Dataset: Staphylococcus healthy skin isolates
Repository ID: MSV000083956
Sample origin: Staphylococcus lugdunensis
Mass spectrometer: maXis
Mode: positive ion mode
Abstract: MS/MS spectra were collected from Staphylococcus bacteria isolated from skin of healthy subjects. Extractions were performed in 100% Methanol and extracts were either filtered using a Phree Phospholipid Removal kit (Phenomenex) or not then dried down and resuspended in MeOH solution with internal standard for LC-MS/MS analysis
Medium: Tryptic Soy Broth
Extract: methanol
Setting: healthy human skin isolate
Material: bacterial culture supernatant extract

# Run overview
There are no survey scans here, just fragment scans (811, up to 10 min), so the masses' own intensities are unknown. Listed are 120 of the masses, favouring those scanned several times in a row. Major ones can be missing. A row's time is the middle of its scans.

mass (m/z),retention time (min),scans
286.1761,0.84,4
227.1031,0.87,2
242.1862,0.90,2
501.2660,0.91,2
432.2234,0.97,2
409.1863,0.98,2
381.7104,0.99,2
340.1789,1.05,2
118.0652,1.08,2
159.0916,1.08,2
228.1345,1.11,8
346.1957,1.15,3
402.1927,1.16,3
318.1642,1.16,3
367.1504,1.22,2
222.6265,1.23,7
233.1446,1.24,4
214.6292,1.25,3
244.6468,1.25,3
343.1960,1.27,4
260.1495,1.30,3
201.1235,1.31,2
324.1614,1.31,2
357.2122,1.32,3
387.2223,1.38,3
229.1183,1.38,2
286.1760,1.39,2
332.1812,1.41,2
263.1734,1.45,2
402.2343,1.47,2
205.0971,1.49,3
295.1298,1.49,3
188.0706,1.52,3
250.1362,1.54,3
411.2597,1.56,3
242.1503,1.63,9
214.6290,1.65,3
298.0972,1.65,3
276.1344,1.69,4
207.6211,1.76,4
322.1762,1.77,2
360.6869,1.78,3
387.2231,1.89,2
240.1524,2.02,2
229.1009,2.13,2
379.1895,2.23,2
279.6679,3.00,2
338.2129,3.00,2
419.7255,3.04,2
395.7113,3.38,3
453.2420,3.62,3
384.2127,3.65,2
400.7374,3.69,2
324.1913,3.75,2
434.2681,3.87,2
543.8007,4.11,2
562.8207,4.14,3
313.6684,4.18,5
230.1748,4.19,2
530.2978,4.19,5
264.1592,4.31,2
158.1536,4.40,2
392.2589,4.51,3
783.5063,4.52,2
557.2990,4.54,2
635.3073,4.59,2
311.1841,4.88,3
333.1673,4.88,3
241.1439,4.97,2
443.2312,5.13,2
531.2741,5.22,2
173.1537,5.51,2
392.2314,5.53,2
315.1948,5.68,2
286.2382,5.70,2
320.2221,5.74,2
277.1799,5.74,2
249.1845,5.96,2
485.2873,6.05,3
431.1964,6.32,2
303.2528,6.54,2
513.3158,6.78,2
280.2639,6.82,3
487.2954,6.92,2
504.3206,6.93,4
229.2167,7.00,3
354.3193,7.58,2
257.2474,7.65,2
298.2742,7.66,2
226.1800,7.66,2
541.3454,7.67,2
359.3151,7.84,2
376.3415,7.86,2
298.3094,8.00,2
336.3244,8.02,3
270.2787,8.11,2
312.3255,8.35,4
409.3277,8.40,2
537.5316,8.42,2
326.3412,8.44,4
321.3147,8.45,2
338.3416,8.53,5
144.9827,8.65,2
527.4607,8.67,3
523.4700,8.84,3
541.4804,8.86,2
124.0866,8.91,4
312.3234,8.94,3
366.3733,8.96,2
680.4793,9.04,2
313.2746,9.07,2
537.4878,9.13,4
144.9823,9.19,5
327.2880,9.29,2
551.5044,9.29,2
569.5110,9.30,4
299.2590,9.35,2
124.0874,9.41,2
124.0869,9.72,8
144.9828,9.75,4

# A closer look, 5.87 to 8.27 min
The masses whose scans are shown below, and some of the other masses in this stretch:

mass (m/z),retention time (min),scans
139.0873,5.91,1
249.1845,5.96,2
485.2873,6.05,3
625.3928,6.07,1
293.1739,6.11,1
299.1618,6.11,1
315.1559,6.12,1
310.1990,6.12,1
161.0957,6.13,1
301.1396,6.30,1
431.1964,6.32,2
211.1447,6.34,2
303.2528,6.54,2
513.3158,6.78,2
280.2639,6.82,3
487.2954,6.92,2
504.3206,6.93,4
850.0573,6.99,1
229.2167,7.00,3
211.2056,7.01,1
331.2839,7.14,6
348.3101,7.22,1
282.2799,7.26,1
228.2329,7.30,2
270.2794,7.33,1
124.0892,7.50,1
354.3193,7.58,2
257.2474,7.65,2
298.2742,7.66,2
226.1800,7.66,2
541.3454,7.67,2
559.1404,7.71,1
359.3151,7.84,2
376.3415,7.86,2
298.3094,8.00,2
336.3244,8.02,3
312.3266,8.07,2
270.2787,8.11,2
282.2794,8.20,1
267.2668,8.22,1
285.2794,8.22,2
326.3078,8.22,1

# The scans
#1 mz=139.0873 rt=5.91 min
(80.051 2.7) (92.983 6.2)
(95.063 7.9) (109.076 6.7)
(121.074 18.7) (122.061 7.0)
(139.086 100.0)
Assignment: Ion formula probably C7H11N2O+.

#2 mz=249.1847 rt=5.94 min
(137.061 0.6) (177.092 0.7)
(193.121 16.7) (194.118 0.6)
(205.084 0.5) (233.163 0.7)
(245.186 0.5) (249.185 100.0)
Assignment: Likely formula C16H24O2 ([M+H]+, ion C16H25O2+).
Candidates for C16H24O2 [M+H]+, with the chance of each:
  3',5'-Bis(tert-butyl)-4'-hydroxyacetophenone, CC(=O)c1cc(C(C)(C)C)c(O)c(C(C)(C)C)c1 32%
  other 68%

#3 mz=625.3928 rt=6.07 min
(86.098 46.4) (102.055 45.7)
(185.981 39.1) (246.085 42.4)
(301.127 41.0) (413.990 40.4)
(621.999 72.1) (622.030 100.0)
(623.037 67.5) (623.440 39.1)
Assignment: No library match. No formula scored well. By mass alone: 102.055 C4H8NO2+, 86.098 C5H12N+. Often a marker: 86.098 (leucine or isoleucine immonium); isomers are possible.

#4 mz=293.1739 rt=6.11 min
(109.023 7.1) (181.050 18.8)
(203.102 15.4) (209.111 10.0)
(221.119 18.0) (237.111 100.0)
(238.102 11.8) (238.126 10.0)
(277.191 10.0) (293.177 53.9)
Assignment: Ion formula probably C17H25O4+.

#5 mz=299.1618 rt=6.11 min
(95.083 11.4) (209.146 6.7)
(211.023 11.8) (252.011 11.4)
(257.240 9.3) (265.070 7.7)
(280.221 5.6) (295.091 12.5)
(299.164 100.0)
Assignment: Ion formula probably C17H24NaO3+. This ion alone may not settle the call.

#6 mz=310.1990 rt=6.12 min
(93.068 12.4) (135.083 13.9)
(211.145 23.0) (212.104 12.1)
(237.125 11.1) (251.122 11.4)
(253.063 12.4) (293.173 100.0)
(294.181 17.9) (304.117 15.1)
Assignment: [M+Na]+ of C15H29NO4, probably Dioxamate, CCCCCCCCCC1(C)OCC(COC(N)=O)O1.
Candidates for C15H29NO4 [M+Na]+, with the chance of each:
  Dioxamate, CCCCCCCCCC1(C)OCC(COC(N)=O)O1 72%
  other 28%

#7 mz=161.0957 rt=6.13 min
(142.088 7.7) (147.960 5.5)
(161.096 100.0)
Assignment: Ion formula probably C11H13O+. A better scan would help confirm this.

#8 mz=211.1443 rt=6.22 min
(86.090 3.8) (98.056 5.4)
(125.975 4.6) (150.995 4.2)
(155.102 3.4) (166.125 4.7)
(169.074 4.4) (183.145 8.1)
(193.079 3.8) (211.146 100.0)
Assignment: The ion is C11H19N2O2+. A better scan would help confirm this.

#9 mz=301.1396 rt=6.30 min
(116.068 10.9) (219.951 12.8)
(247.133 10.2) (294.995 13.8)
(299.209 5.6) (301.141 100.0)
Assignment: Ion formula probably C16H22NaO4+. A better scan would help confirm this.

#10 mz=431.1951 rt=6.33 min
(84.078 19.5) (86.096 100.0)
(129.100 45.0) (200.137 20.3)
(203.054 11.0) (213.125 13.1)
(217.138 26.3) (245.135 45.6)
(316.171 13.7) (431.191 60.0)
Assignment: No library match. No formula scored well. By mass alone: 86.096 C5H12N+. Often a marker: 86.096 (leucine or isoleucine immonium); isomers are possible.

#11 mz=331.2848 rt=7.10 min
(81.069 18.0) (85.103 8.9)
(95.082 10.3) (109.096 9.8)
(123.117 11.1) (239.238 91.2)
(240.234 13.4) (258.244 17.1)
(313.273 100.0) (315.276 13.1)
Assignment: Likely formula C19H38O4 ([M+H]+, ion C19H39O4+).

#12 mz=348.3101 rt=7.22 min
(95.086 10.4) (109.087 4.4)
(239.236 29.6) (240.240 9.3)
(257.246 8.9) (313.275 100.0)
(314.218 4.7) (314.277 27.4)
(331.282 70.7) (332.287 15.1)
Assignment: Elutes with scan 11, and together they fit one molecule, C19H38O4, as [M+H]+ there and [M+NH4]+ here. A weak lead: MG 16:0, C19H38O4, [M+NH4]+.

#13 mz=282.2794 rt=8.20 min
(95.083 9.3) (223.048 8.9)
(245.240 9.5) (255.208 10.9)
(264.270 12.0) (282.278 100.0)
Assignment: Likely formula C18H35NO ([M+H]+, ion C18H36NO+).

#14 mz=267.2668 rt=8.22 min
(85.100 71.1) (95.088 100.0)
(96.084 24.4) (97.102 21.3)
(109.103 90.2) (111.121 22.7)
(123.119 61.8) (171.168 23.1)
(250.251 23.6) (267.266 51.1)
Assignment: The ion is C18H35O+. A better scan would help confirm this. Some main peaks are unassigned, so the spectrum may be mixed.

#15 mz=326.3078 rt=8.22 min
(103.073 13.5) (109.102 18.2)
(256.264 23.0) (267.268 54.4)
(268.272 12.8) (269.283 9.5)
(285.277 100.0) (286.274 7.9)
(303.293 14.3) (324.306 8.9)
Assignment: Ion formula probably C20H40NO2+. A better scan would help confirm this.

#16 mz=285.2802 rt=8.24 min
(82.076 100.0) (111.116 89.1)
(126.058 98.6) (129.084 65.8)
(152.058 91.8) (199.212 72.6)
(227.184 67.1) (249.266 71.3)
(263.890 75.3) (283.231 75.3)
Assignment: Ion formula probably C18H37O2+. A better scan would help confirm this.

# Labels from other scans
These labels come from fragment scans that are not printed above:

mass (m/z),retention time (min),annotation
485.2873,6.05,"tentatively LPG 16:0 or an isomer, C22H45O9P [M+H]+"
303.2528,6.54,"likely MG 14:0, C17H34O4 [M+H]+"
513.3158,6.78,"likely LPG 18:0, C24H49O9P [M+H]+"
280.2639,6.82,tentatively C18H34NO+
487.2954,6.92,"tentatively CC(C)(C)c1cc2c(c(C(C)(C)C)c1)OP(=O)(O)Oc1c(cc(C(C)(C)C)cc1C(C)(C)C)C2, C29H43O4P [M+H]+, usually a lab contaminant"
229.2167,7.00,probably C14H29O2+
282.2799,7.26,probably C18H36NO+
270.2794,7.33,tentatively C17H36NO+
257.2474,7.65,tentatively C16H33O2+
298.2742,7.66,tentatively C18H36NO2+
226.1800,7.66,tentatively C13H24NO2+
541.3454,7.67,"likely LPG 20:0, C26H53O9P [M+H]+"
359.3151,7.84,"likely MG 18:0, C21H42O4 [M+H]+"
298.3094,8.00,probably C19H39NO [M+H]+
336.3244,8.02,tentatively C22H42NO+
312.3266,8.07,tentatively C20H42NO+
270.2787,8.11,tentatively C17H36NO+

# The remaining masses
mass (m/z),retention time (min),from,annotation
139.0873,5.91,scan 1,tentatively C7H11N2O+
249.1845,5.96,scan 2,probably C16H24O2 [M+H]+
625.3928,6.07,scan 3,unknown
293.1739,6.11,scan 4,tentatively C17H25O4+
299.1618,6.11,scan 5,tentatively C17H24NaO3+
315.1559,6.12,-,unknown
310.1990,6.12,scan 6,"likely Dioxamate, C15H29NO4 [M+Na]+"
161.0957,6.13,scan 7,tentatively C11H13O+
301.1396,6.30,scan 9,tentatively C16H22NaO4+
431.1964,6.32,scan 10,unknown
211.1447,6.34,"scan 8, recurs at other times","probably C11H19N2O2+ (perhaps background, or a peak's tail)"
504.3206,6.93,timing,"probably [M+NH4]+ of the molecule that gives 487.2954 (C29H43O4P), usually a lab contaminant"
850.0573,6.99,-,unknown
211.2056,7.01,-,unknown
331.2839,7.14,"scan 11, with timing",probably [M+H]+ of the molecule that gives 348.3101 (tentatively MG 16:0)
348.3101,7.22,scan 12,"tentatively MG 16:0, C19H38O4 [M+NH4]+"
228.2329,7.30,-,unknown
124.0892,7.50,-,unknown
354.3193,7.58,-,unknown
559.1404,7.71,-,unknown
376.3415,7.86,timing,probably [M+NH4]+ of the molecule that gives 359.3151 (likely MG 18:0)
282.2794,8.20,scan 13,probably C18H35NO [M+H]+
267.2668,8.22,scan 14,probably C18H35O+ (the spectrum may be mixed)
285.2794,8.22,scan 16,tentatively C18H37O2+
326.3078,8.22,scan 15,tentatively C20H40NO2+

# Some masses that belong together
- At 6.92 min, 2 masses probably come from one molecule, tentatively CC(C)(C)c1cc2c(c(C(C)(C)C)c1)OP(=O)(O)Oc1c(cc(C(C)(C)C)cc1C(C)(C)C)C2 (C29H43O4P), usually a lab contaminant: 487.2954 [M+H]+ and 504.3206 [M+NH4]+.
- At 7.22 min, 2 masses probably come from one molecule, tentatively MG 16:0 (C19H38O4): 348.3101 [M+NH4]+ and 331.2839 [M+H]+.
- At 7.84 min, 2 masses probably come from one molecule, likely MG 18:0 (C21H42O4): 359.3151 [M+H]+ and 376.3415 [M+NH4]+.